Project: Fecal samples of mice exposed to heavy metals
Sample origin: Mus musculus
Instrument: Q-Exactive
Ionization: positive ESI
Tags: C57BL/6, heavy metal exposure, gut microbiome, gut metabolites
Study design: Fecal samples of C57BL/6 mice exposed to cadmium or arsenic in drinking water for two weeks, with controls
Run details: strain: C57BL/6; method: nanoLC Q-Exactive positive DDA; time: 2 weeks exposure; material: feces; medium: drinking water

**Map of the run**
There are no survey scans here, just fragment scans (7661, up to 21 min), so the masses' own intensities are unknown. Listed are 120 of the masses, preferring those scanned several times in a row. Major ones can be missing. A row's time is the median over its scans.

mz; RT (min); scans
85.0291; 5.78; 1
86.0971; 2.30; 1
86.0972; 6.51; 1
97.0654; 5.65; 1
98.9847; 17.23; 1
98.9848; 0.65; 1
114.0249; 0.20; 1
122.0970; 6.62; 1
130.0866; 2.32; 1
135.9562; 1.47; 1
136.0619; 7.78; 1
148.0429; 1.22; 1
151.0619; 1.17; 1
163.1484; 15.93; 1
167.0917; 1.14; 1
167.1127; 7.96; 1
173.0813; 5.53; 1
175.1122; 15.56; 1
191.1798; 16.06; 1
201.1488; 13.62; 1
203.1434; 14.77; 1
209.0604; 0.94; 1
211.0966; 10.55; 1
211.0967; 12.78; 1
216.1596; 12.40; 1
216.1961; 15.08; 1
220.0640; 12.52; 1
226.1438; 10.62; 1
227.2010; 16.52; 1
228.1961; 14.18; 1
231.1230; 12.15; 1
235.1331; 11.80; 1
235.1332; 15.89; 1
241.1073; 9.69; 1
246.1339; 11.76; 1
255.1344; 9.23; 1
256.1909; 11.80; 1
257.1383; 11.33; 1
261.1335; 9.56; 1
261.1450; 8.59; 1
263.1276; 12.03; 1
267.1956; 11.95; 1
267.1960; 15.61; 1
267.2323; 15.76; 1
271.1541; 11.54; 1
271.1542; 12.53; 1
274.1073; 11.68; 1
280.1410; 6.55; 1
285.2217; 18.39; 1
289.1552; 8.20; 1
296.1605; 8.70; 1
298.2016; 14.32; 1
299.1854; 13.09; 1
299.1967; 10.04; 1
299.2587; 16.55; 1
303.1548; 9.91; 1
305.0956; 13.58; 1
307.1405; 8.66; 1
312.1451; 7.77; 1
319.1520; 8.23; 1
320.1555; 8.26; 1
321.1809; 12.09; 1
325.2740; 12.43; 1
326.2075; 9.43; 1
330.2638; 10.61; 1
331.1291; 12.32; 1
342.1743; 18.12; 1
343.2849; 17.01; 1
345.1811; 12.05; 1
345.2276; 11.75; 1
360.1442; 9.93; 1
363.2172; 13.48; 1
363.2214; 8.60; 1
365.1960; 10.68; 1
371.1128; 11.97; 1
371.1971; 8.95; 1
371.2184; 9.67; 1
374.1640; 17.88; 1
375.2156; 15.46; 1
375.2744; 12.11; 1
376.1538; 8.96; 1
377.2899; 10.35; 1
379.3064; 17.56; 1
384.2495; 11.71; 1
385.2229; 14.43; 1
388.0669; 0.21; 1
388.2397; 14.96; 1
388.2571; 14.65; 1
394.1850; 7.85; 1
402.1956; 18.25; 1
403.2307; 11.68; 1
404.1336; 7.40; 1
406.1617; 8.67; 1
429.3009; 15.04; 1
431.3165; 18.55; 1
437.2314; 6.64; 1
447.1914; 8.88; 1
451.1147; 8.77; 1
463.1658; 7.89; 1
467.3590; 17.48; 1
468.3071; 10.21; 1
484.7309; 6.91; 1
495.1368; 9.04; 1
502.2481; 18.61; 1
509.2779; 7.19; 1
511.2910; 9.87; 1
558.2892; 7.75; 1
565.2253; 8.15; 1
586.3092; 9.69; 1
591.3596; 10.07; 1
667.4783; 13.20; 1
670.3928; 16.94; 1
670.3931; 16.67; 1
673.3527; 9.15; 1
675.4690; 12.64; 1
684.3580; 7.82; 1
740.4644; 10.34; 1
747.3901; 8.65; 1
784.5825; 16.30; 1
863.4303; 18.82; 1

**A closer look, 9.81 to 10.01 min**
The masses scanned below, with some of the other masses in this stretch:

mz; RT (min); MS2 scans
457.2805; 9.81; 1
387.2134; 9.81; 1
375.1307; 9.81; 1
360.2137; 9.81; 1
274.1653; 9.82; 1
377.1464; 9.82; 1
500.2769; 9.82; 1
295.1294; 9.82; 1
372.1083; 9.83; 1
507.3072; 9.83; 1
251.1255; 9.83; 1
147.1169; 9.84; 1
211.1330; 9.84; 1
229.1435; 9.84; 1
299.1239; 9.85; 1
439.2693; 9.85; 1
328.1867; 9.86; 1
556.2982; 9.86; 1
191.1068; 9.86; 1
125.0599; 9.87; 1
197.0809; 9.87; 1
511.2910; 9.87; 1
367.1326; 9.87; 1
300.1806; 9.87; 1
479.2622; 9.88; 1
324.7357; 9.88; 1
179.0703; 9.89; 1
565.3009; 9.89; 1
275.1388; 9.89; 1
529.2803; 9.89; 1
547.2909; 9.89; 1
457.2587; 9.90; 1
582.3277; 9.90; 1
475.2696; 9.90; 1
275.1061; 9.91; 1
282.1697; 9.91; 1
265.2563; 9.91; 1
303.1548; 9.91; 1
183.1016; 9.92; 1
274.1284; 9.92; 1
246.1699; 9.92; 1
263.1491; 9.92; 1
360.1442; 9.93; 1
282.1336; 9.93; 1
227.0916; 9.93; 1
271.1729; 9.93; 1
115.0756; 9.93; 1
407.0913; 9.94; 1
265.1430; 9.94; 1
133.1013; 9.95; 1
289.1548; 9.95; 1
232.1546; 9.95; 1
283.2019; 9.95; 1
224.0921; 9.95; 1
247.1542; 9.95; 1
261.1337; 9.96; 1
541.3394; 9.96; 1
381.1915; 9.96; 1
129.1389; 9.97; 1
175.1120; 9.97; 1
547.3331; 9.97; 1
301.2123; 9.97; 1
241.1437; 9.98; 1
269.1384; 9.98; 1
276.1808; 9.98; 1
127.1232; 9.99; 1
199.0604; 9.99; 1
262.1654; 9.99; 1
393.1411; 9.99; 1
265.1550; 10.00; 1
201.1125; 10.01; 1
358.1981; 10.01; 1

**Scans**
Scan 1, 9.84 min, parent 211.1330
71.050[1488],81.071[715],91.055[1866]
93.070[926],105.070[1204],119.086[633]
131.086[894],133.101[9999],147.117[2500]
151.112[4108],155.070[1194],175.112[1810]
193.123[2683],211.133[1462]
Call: Putatively Jasmonic acid (C12H18O3, [M+H]+): CCC=CCC1C(=O)CCC1CC(=O)O Stereochemistry is not determined.
Peaks:
- 71.050 C4H7O+ loss of C8H12O2
- 81.071 C6H9+ loss of C6H10O3
- 91.055 C7H7+ loss of C5H12O3
- 93.070 C7H9+ loss of C5H10O3
- 105.070 C8H9+ loss of C4H10O3
- 119.086 C9H11+ loss of C3H8O3
- 131.086 C10H11+
- 133.101 C10H13+ loss of C2H6O3
- 147.117 C11H15+ loss of CH2O2 + H2O
- 151.112 C10H15O+ loss of C2H4O2
- 155.070 C8H11O3+ loss of C4H8
- 175.112 C12H15O+ loss of 2 H2O
- 193.123 C12H17O2+ loss of H2O
- 211.133 precursor

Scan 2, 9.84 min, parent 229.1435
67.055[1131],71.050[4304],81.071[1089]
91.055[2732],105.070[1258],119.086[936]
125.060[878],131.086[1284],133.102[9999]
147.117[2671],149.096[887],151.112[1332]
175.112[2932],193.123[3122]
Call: Ion C12H21O4+, likely [M+H]+ of C12H20O4; structure open. (p = 0.98).
Peaks:
- 67.055 C5H7+ loss of C7H14O4
- 71.050 C4H7O+ loss of C8H14O3
- 81.071 C6H9+ loss of C6H12O4
- 91.055 C7H7+
- 105.070 C8H9+
- 119.086 C9H11+
- 125.060 C7H9O2+ loss of C5H12O2
- 131.086 C10H11+
- 133.102 C10H13+
- 147.117 C11H15+
- 149.096 C10H13O+
- 151.112 C10H15O+ loss of C2H6O3
- 175.112 C12H15O+ loss of 3 H2O
- 193.123 C12H17O2+ loss of 2 H2O

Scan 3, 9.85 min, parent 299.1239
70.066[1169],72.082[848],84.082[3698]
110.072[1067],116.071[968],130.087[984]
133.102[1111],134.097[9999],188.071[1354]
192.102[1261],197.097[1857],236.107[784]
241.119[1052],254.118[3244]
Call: By mass alone: 134.097 C9H12N+, 133.102 C10H13+, 130.087 C6H12NO2+, 116.071 C5H10NO2+, 84.082 C5H10N+, 72.082 C4H10N+, 70.066 C4H8N+. Often a marker: 84.082 (lysine or pipecolate immonium); isomers are possible. No formula scored well. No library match.

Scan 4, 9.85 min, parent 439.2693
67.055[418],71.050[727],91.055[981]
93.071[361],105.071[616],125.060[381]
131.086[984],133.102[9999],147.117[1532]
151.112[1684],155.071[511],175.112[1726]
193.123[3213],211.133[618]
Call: Best ion formula, uncertain: C24H39O7+. Another ion of the same compound would help confirm this. (p = 0.76).
Peaks:
- 67.055 C5H7+
- 71.050 C4H7O+
- 91.055 C7H7+
- 105.071 C8H9+
- 131.086 C10H11+
- 133.102 C10H13+
- 147.117 C11H15+
- 151.112 C10H15O+
- 155.071 C8H11O3+
- 175.112 C12H15O+
- 193.123 C12H17O2+
- 211.133 C12H19O3+

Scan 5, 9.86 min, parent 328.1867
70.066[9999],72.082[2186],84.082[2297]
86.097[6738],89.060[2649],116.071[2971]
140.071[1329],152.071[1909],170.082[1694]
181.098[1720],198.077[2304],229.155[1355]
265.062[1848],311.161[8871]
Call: Ion formula C15H26N3O5+; adduct and structure open. (p = 0.92).
Peaks:
- 70.066 C4H8N+
- 72.082 C4H10N+
- 84.082 C5H10N+
- 86.097 C5H12N+
- 89.060 C4H9O2+
- 116.071 C5H10NO2+
- 140.071 C7H10NO2+ loss of C8H16N2O3
- 152.071 C8H10NO2+ loss of C7H16N2O3
- 170.082 C8H12NO3+ loss of C7H14N2O2
- 181.098 C9H13N2O2+ loss of C6H13NO3
- 198.077 C9H12NO4+ loss of C6H14N2O
- 229.155 C11H21N2O3+ loss of C4H5NO2
- 311.161 C15H23N2O5+ loss of NH3

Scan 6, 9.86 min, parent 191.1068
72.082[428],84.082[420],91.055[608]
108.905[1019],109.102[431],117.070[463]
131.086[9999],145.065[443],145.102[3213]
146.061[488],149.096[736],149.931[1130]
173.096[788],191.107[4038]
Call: Ion formula C12H15O2+; adduct and structure open. (p = 1.00).
Peaks:
- 91.055 C7H7+ loss of C5H8O2
- 109.102 C8H13+ loss of C4H2O2
- 117.070 C9H9+ loss of C3H6O2
- 131.086 C10H11+ loss of C2H4O2
- 145.065 C10H9O+ loss of C2H6O
- 145.102 C11H13+ loss of CH2O2
- 149.096 C10H13O+ loss of C2H2O
- 173.096 C12H13O+ loss of H2O
- 191.107 precursor

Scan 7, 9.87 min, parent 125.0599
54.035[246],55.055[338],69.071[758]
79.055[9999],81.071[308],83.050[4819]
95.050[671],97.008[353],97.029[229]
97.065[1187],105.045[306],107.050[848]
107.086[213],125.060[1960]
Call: Ion formula C7H9O2+; adduct and structure open. (p = 1.00).
Peaks:
- 69.071 C5H9+ loss of C2O2
- 79.055 C6H7+ loss of CH2O2
- 83.050 C5H7O+ loss of C2H2O
- 95.050 C6H7O+ loss of CH2O
- 97.065 C6H9O+ loss of CO
- 107.050 C7H7O+ loss of H2O
- 125.060 precursor

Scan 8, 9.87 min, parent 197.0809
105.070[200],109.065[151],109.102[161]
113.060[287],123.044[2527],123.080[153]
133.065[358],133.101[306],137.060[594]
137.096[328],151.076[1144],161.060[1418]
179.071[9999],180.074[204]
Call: Ion C10H13O4+, likely [M+H]+ of C10H12O4; structure open. (p = 0.97).
Peaks:
- 123.044 C7H7O2+ loss of C3H6O2
- 137.060 C8H9O2+ loss of C2H4O2
- 151.076 C9H11O2+ loss of CH2O2
- 161.060 C10H9O2+ loss of 2 H2O
- 179.071 C10H11O3+ loss of H2O

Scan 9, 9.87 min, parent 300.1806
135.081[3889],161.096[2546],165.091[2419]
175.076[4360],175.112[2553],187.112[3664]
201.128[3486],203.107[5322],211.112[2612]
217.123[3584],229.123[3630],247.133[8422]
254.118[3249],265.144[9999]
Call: Ion C15H26NO5+, likely [M+NH4]+ of C15H22O5; structure open. (p = 0.99).
Peaks:
- 135.081 C9H11O+ loss of C6H15NO4
- 161.096 C11H13O+
- 165.091 C10H13O2+ loss of C5H13NO3
- 175.112 C12H15O+
- 187.112 C13H15O+
- 201.128 C14H17O+
- 203.107 C13H15O2+
- 211.112 C15H15O+
- 217.123 C14H17O2+
- 229.123 C15H17O2+
- 247.133 C15H19O3+ loss of 2 H2O + NH3
- 265.144 C15H21O4+ loss of H2O + NH3

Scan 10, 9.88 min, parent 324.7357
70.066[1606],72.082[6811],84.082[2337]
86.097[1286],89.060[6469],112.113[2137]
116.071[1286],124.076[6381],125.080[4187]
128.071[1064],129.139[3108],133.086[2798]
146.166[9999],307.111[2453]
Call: By mass alone: 124.076 C7H10NO+, 116.071 C5H10NO2+, 112.113 C7H14N+, 89.060 C4H9O2+, 86.097 C5H12N+, 84.082 C5H10N+, 72.082 C4H10N+, 70.066 C4H8N+. Often a marker: 89.060 (polyethylene glycol unit), 84.082 (lysine or pipecolate immonium), 70.066 (proline immonium); isomers are possible. No formula scored well. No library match.

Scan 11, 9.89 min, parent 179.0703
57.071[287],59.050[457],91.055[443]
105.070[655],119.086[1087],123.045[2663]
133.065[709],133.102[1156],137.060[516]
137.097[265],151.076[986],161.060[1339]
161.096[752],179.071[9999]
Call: Elutes with scan 8, and together they fit one molecule, C10H12O4, as [M+H]+ there and [M+H-H2O]+ here. The ion is then C10H11O3+.
Peaks:
- 59.050 C3H7O+ loss of C7H4O2
- 91.055 C7H7+ loss of C3H4O3
- 105.070 C8H9+ loss of C2H2O3
- 123.045 C7H7O2+ loss of C3H4O
- 133.065 C9H9O+ loss of CH2O2
- 137.060 C8H9O2+ loss of C2H2O
- 151.076 C9H11O2+ loss of CO
- 161.060 C10H9O2+ loss of H2O
- 179.071 precursor

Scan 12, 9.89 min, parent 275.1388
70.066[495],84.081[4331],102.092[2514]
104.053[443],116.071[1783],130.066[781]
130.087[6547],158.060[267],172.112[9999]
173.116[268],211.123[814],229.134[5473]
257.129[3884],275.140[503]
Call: Ion C15H19N2O3+, likely [M+H]+ of C15H18N2O3; structure open. (p = 0.99).
Candidates for C15H18N2O3 [M+H]+, with the chance of each:
- CC(C)C(NCC(=O)c1c[nH]c2ccccc12)C(=O)O (in silico): 0.12
- not listed: 0.88
Peaks:
- 70.066 C4H8N+
- 84.081 C5H10N+ loss of C10H9NO3
- 102.092 C5H12NO+ loss of C10H7NO2
- 116.071 C5H10NO2+ loss of C10H9NO
- 130.066 C9H8N+ loss of C6H11NO3
- 130.087 C6H12NO2+ loss of C9H7NO
- 172.112 C12H14N+ loss of C3H5NO3
- 211.123 C14H15N2+ loss of CH2O2 + H2O
- 229.134 C14H17N2O+ loss of CH2O2
- 257.129 C15H17N2O2+ loss of H2O
- 275.140 precursor

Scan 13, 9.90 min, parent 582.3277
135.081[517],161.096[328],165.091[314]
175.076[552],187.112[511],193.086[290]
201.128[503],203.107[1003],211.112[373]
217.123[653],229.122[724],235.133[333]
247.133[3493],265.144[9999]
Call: Elutes with scan 9, and together they fit one molecule, C15H22O5, as [M+NH4]+ there and [2M+NH4]+ here. From this scan alone: Ranked ion formulas (unconfirmed): C30H48NO10+ 0.78. Under C30H48NO10+: assigned ions: 265.144 C15H21O4+, 247.133 C15H19O3+, 229.122 C15H17O2+, 217.123 C14H17O2+, 203.107 C13H15O2+, 201.128 C14H17O+, 187.112 C13H15O+, 175.076 C11H11O2+, 135.081 C9H11O+. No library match.

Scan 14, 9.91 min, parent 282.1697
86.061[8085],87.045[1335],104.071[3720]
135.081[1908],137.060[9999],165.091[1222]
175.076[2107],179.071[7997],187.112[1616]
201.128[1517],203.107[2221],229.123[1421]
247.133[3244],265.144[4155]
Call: Ion formula C15H24NO4+; adduct and structure open. (p = 0.99).
Peaks:
- 87.045 C4H7O2+ loss of C11H17NO2
- 135.081 C9H11O+ loss of C6H13NO3
- 137.060 C8H9O2+ loss of C7H15NO2
- 165.091 C10H13O2+ loss of C5H11NO2
- 179.071 C10H11O3+ loss of C5H13NO
- 187.112 C13H15O+
- 201.128 C14H17O+
- 203.107 C13H15O2+
- 229.123 C15H17O2+ loss of 2 H2O + NH3
- 247.133 C15H19O3+ loss of H2O + NH3
- 265.144 C15H21O4+ loss of NH3

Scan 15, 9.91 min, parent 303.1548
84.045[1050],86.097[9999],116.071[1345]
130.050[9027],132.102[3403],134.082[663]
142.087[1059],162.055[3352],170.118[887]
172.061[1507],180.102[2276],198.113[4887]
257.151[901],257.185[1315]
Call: Ion C13H23N2O6+, likely [M+H]+ of C13H22N2O6; structure open. (p = 0.94). Likely class: Carboxylic acids and derivatives.
Candidates for C13H22N2O6 [M+H]+, with the chance of each:
- CC(=O)NC(CCC(=O)NC(CC(C)C)C(=O)O)C(=O)O (in silico): 0.19
- not listed: 0.81
Peaks:
- 84.045 C4H6NO+
- 86.097 C5H12N+
- 116.071 C5H10NO2+ loss of C8H13NO4
- 130.050 C5H8NO3+ loss of C8H15NO3
- 132.102 C6H14NO2+ loss of C7H9NO4
- 134.082 C5H12NO3+ loss of C8H11NO3
- 142.087 C7H12NO2+ loss of C6H11NO4
- 162.055 C9H8NO2+
- 170.118 C9H16NO2+ loss of C4H7NO4
- 172.061 C7H10NO4+ loss of C6H13NO2
- 180.102 C10H14NO2+ loss of C3H9NO4
- 198.113 C10H16NO3+ loss of C3H7NO3
- 257.151 C12H21N2O4+ loss of CH2O2

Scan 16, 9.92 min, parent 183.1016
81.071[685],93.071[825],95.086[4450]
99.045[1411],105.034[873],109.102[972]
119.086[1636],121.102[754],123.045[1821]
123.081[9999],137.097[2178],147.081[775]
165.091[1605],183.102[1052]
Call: Ion formula C10H15O3+; adduct and structure open. (p = 1.00).
Peaks:
- 81.071 C6H9+ loss of C4H6O3
- 93.071 C7H9+ loss of C3H6O3
- 95.086 C7H11+ loss of C3H4O3
- 99.045 C5H7O2+ loss of C5H8O
- 105.034 C7H5O+
- 109.102 C8H13+ loss of C2H2O3
- 119.086 C9H11+ loss of CH2O2 + H2O
- 121.102 C9H13+ loss of CH2O3
- 123.045 C7H7O2+ loss of C3H8O
- 123.081 C8H11O+ loss of C2H4O2
- 137.097 C9H13O+ loss of CH2O2
- 147.081 C10H11O+ loss of 2 H2O
- 165.091 C10H13O2+ loss of H2O
- 183.102 precursor

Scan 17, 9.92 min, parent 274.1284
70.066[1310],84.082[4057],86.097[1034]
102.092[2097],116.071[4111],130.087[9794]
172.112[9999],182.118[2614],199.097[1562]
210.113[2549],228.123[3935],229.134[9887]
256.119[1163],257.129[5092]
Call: Ion C12H20NO6+, likely [M+H]+ of C12H19NO6; structure open. A better scan would help confirm this. (p = 0.87).
Peaks:
- 70.066 C4H8N+
- 84.082 C5H10N+ loss of C7H10O6
- 86.097 C5H12N+ loss of C7H8O6
- 102.092 C5H12NO+ loss of C7H8O5
- 116.071 C5H10NO2+ loss of C7H10O4
- 130.087 C6H12NO2+ loss of C6H8O4
- 182.118 C10H16NO2+ loss of C2H4O4
- 199.097 C10H15O4+ loss of C2H5NO2
- 210.113 C11H16NO3+ loss of CH2O2 + H2O
- 228.123 C11H18NO4+ loss of CH2O2
- 256.119 C12H18NO5+ loss of H2O

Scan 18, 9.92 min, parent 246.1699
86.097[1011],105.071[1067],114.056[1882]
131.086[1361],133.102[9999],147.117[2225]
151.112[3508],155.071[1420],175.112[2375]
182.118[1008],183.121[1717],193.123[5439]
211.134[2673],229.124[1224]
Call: Ion C12H24NO4+, likely [M+NH4]+ of C12H20O4; structure open. (p = 0.99).
Peaks:
- 105.071 C8H9+
- 131.086 C10H11+
- 133.102 C10H13+
- 147.117 C11H15+
- 151.112 C10H15O+
- 175.112 C12H15O+
- 182.118 C10H16NO2+
- 193.123 C12H17O2+ loss of 2 H2O + NH3
- 211.134 C12H19O3+ loss of H2O + NH3

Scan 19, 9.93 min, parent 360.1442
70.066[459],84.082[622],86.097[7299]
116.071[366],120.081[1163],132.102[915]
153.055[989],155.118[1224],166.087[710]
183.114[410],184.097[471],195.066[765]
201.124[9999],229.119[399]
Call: Best ion formula, uncertain: C19H22NO6+. A better scan would help confirm this. Much of the strong signal is not assigned to this ion.

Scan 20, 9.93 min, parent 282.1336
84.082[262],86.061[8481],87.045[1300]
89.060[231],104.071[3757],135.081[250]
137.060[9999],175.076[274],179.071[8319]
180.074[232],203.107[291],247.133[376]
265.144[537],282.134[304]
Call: Ion C14H20NO5+, likely [M+H]+ of C14H19NO5; structure open. (p = 0.98).
Candidates for C14H19NO5 [M+H]+, with the chance of each:
- COc1cc(CCC(=O)NCCCC(=O)O)ccc1O: 0.48
- not listed: 0.52
Peaks:
- 86.061 C4H8NO+ loss of C10H12O4
- 87.045 C4H7O2+ loss of C10H13NO3
- 104.071 C4H10NO2+ loss of C10H10O3
- 137.060 C8H9O2+ loss of C6H11NO3
- 179.071 C10H11O3+ loss of C4H9NO2
- 282.134 precursor

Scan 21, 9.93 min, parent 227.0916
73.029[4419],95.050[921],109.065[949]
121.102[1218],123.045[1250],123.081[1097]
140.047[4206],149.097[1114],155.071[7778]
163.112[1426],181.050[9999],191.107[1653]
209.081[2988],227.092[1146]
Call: Ion C11H15O5+, likely [M+H]+ of C11H14O5; structure open. (p = 0.93).
Candidates for C11H14O5 [M+H]+, with the chance of each:
- COc1cc(C(=O)CCO)cc(OC)c1O: 0.59
- not listed: 0.41
Peaks:
- 73.029 C3H5O2+ loss of C8H10O3
- 95.050 C6H7O+ loss of C5H8O4
- 109.065 C7H9O+ loss of C4H6O4
- 121.102 C9H13+ loss of C2H2O5
- 123.045 C7H7O2+ loss of C4H8O3
- 123.081 C8H11O+ loss of C3H4O4
- 140.047 C7H8O3+•
- 149.097 C10H13O+ loss of CH2O4
- 155.071 C8H11O3+ loss of C3H4O2
- 181.050 C9H9O4+ loss of C2H6O
- 209.081 C11H13O4+ loss of H2O
- 227.092 precursor

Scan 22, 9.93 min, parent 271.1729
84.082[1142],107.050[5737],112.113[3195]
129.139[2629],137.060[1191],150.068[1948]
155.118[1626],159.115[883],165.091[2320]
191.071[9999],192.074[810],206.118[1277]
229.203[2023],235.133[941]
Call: By mass alone: 129.139 C7H17N2+, 112.113 C7H14N+, 84.082 C5H10N+. No formula scored well. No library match.

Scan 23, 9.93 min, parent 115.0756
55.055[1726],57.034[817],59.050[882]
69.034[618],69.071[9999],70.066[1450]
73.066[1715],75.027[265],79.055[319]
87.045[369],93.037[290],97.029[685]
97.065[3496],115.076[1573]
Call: Mass differences fit H2O to 97.065, C2H2O to 73.066, CH2O2 to 69.071, C2H4O2 to 55.055. By mass alone: 97.065 C6H9O+, 73.066 C4H9O+, 70.066 C4H8N+, 69.071 C5H9+, 69.034 C4H5O+, 59.050 C3H7O+, 57.034 C3H5O+, 55.055 C4H7+. No formula scored well. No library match.

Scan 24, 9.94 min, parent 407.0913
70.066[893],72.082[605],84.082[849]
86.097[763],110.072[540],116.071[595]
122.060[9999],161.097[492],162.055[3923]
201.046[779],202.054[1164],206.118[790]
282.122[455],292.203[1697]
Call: By mass alone: 116.071 C5H10NO2+, 110.072 C5H8N3+, 86.097 C5H12N+, 84.082 C5H10N+, 72.082 C4H10N+, 70.066 C4H8N+. Ranked ion formulas (unconfirmed): C18H19N2O7S+ 0.47. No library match.

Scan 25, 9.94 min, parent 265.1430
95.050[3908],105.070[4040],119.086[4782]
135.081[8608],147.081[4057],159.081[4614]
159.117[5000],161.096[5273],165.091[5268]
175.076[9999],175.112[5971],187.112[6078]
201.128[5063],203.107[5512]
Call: Ion formula C15H21O4+; adduct and structure open. (p = 1.00).
Peaks:
- 95.050 C6H7O+ loss of C9H14O3
- 105.070 C8H9+ loss of C7H12O4
- 119.086 C9H11+ loss of C6H10O4
- 135.081 C9H11O+ loss of C6H10O3
- 147.081 C10H11O+ loss of C5H10O3
- 159.081 C11H11O+ loss of C4H10O3
- 159.117 C12H15+ loss of C3H6O4
- 161.096 C11H13O+ loss of C4H8O3
- 165.091 C10H13O2+ loss of C5H8O2
- 175.076 C11H11O2+ loss of C4H10O2
- 175.112 C12H15O+ loss of C3H6O3
- 187.112 C13H15O+ loss of C2H6O3
- 201.128 C14H17O+ loss of CH2O2 + H2O
- 203.107 C13H15O2+ loss of C2H6O2

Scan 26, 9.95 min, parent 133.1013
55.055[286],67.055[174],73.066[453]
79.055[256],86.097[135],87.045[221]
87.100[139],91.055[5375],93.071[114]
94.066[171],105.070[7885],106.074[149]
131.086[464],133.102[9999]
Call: Ion formula C10H13+; adduct and structure open. (p = 1.00).
Peaks:
- 91.055 C7H7+ loss of C3H6
- 105.070 C8H9+ loss of C2H4
- 133.102 precursor

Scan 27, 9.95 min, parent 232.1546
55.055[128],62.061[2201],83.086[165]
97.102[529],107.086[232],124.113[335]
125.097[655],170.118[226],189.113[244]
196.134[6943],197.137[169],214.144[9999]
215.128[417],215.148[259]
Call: Ion formula C11H22NO4+; adduct and structure open. (p = 1.00).
Peaks:
- 62.061 C2H8NO+ loss of C9H14O3
- 97.102 C7H13+ loss of C4H9NO4
- 125.097 C8H13O+ loss of C3H9NO3
- 196.134 C11H18NO2+ loss of 2 H2O
- 214.144 C11H20NO3+ loss of H2O
- 215.128 C11H19O4+ loss of NH3

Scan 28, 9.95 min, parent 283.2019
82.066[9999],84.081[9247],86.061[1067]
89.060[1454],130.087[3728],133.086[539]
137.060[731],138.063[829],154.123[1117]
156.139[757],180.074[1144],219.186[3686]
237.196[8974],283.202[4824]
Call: Ion formula C15H27N2O3+; adduct and structure open. (p = 0.96). Likely class: Carboxylic acids and derivatives.
Peaks:
- 82.066 C5H8N+
- 84.081 C5H10N+ loss of C10H17NO3
- 86.061 C4H8NO+ loss of C11H19NO2
- 130.087 C6H12NO2+ loss of C9H15NO
- 137.060 C8H9O2+ loss of C7H18N2O
- 154.123 C9H16NO+ loss of C6H11NO2
- 156.139 C9H18NO+ loss of C6H9NO2
- 219.186 C14H23N2+ loss of CH2O2 + H2O
- 237.196 C14H25N2O+ loss of CH2O2
- 283.202 precursor

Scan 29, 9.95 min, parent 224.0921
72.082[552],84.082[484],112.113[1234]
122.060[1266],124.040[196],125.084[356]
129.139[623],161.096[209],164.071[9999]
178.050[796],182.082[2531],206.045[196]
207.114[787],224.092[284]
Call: Ion C11H14NO4+, likely [M+H]+ of C11H13NO4; structure open. (p = 0.95).
Candidates for C11H13NO4 [M+H]+, with the chance of each:
- 3-(3-acetamido-4-hydroxyphenyl)propanoic acid, CC(=O)Nc1cc(CCC(=O)O)ccc1O: 0.26
- not listed: 0.74
Peaks:
- 72.082 C4H10N+ loss of C7H4O4
- 84.082 C5H10N+ loss of C6H4O4
- 122.060 C7H8NO+ loss of C4H6O3
- 164.071 C9H10NO2+ loss of C2H4O2
- 178.050 C9H8NO3+ loss of C2H6O
- 182.082 C9H12NO3+ loss of C2H2O
- 224.092 precursor

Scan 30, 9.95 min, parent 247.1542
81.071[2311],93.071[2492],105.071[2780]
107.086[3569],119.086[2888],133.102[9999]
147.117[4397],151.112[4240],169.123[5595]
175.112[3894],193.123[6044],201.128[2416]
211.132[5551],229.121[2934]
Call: Mass differences fit 3 H2O to 193.123. By mass alone: 81.071 C6H9+. No formula scored well. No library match.

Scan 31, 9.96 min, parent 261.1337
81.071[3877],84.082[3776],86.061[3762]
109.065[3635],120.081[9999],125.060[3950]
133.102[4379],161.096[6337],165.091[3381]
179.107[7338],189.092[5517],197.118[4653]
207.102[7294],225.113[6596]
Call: Mass differences fit 2 H2O to 225.113, 3 H2O to 207.102, CH2O2 + H2O to 197.118, C6H12O6 to 81.071. By mass alone: 125.060 C7H9O2+, 120.081 C8H10N+, 109.065 C7H9O+, 86.061 C4H8NO+, 84.082 C5H10N+, 81.071 C6H9+. Often a marker: 120.081 (phenylalanine immonium), 84.082 (lysine or pipecolate immonium); isomers are possible. No formula scored well. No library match.

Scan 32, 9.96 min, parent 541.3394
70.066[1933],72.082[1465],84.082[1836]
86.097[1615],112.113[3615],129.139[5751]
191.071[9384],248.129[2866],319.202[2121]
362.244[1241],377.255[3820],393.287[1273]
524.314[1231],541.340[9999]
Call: Ion C30H45N4O5+, likely [M+H]+ of C30H44N4O5; structure open. (p = 0.87).
Peaks:
- 70.066 C4H8N+
- 72.082 C4H10N+
- 84.082 C5H10N+
- 86.097 C5H12N+
- 112.113 C7H14N+
- 129.139 C7H17N2+
- 191.071 C11H11O3+
- 248.129 C14H18NO3+
- 319.202 C18H27N2O3+
- 362.244 C20H32N3O3+ loss of C10H13NO2
- 377.255 C20H33N4O3+ loss of C10H12O2
- 393.287 C21H37N4O3+ loss of C9H8O2
- 524.314 C30H42N3O5+ loss of NH3
- 541.340 precursor

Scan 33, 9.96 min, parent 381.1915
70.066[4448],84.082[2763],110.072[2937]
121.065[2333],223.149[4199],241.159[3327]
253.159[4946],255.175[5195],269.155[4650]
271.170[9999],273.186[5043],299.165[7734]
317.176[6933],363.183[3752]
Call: Mass differences fit H2O to 363.183, CH2O2 + H2O to 317.176. By mass alone: 121.065 C8H9O+, 84.082 C5H10N+, 70.066 C4H8N+. Often a marker: 84.082 (lysine or pipecolate immonium), 70.066 (proline immonium); isomers are possible. Ranked ion formulas (unconfirmed): C21H25N4O3+ 0.11. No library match.

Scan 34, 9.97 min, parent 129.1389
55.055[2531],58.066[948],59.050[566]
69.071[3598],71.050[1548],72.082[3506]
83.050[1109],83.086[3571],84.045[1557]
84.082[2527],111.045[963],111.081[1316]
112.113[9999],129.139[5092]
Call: Ion C7H17N2+, likely [M+H]+ of C7H16N2; structure open. (p = 0.88).
Peaks:
- 55.055 C4H7+ loss of C3H10N2
- 58.066 C3H8N+ loss of C4H9N
- 69.071 C5H9+ loss of C2H8N2
- 72.082 C4H10N+ loss of C3H7N
- 83.086 C6H11+ loss of CH6N2
- 84.082 C5H10N+ loss of C2H7N
- 112.113 C7H14N+ loss of NH3
- 129.139 precursor

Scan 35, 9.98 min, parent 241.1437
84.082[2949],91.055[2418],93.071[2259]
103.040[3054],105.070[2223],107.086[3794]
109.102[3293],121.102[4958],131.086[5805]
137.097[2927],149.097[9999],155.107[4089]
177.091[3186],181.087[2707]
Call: Mass differences fit C5H8O4 to 109.102. By mass alone: 121.102 C9H13+, 109.102 C8H13+, 107.086 C8H11+, 105.070 C8H9+, 103.040 C4H7O3+, 93.071 C7H9+, 91.055 C7H7+, 84.082 C5H10N+. Often a marker: 91.055 (benzyl or tropylium), 84.082 (lysine or pipecolate immonium); isomers are possible. No formula scored well. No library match.

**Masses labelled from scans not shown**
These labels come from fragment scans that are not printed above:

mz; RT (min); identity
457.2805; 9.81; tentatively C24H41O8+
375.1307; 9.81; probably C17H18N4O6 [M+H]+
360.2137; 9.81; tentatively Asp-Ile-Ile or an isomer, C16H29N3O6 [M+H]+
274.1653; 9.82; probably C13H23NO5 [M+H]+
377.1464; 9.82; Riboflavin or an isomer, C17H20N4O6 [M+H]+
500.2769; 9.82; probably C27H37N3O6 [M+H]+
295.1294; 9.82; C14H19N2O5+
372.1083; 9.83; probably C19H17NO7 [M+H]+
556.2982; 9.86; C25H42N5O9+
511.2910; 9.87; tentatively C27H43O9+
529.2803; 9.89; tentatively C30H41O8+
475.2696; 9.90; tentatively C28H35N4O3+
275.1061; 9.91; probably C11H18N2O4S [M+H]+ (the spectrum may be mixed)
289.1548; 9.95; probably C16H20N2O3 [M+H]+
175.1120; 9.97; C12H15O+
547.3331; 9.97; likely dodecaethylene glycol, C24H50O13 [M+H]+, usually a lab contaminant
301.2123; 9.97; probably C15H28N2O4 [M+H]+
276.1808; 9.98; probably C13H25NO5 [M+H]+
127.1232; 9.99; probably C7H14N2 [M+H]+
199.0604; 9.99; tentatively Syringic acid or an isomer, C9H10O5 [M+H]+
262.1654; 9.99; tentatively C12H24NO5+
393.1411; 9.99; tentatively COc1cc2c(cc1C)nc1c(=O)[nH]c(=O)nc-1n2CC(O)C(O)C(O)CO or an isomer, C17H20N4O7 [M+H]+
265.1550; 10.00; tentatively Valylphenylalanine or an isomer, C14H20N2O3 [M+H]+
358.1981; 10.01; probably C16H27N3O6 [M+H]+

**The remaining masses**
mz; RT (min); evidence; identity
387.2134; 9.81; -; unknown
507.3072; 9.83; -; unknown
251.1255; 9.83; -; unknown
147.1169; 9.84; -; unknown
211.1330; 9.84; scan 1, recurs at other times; putatively Jasmonic acid, C12H18O3 [M+H]+ (perhaps background, or a peak's tail)
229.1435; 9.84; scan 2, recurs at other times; probably C12H20O4 [M+H]+ (perhaps background, or a peak's tail)
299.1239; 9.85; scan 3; unknown
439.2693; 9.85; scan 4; tentatively C24H39O7+
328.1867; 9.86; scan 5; C15H26N3O5+
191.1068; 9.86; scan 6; C12H15O2+
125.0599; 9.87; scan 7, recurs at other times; C7H9O2+ (perhaps background, or a peak's tail)
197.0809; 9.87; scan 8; probably C10H12O4 [M+H]+
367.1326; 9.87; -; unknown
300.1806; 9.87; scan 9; probably C15H22O5 [M+NH4]+
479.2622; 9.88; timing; probably [2M+Na]+ of the molecule that gives 246.1699 (C12H20O4)
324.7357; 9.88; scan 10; unknown
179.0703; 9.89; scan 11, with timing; probably [M+H-H2O]+ of the molecule that gives 197.0809 (C10H12O4)
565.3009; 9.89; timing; probably [2M+H]+ of the molecule that gives 300.1806 (C15H22O5)
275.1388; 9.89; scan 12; probably C15H18N2O3 [M+H]+
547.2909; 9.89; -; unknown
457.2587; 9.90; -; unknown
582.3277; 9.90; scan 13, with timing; probably [2M+NH4]+ of the molecule that gives 300.1806 (C15H22O5)
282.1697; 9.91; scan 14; C15H24NO4+
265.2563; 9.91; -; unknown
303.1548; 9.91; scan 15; probably C13H22N2O6 [M+H]+
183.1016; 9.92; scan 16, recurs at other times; C10H15O3+ (perhaps background, or a peak's tail)
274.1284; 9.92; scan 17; probably C12H19NO6 [M+H]+
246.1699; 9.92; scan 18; probably C12H20O4 [M+NH4]+
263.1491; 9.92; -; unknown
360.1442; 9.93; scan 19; tentatively C19H22NO6+ (the spectrum may be mixed)
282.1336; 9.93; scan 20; probably C14H19NO5 [M+H]+
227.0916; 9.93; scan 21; probably C11H14O5 [M+H]+
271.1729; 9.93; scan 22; unknown
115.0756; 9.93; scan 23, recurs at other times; unknown (perhaps background, or a peak's tail)
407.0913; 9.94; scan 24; unknown
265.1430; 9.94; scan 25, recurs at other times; C15H21O4+ (perhaps background, or a peak's tail)
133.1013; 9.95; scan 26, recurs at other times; C10H13+ (perhaps background, or a peak's tail)
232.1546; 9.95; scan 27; C11H22NO4+
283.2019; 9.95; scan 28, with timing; probably [M+H-H2O]+ of the molecule that gives 301.2123 (C15H28N2O4)
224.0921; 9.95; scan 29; probably C11H13NO4 [M+H]+
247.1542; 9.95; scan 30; unknown
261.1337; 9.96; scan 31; unknown
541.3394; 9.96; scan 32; probably C30H44N4O5 [M+H]+
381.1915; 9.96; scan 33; unknown
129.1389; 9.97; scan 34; probably C7H16N2 [M+H]+
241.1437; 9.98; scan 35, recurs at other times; unknown (perhaps background, or a peak's tail)
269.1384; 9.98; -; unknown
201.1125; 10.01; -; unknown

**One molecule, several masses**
- At 9.87 min, 2 masses probably come from one molecule, C10H12O4: 197.0809 [M+H]+ and 179.0703 [M+H-H2O]+.
- At 9.87 min, 3 masses probably come from one molecule, C15H22O5: 300.1806 [M+NH4]+, 565.3009 [2M+H]+ and 582.3277 [2M+NH4]+.
- At 9.92 min, 2 masses probably come from one molecule, C12H20O4: 246.1699 [M+NH4]+ and 479.2622 [2M+Na]+.
- At 9.97 min, 2 masses probably come from one molecule, C15H28N2O4: 301.2123 [M+H]+ and 283.2019 [M+H-H2O]+.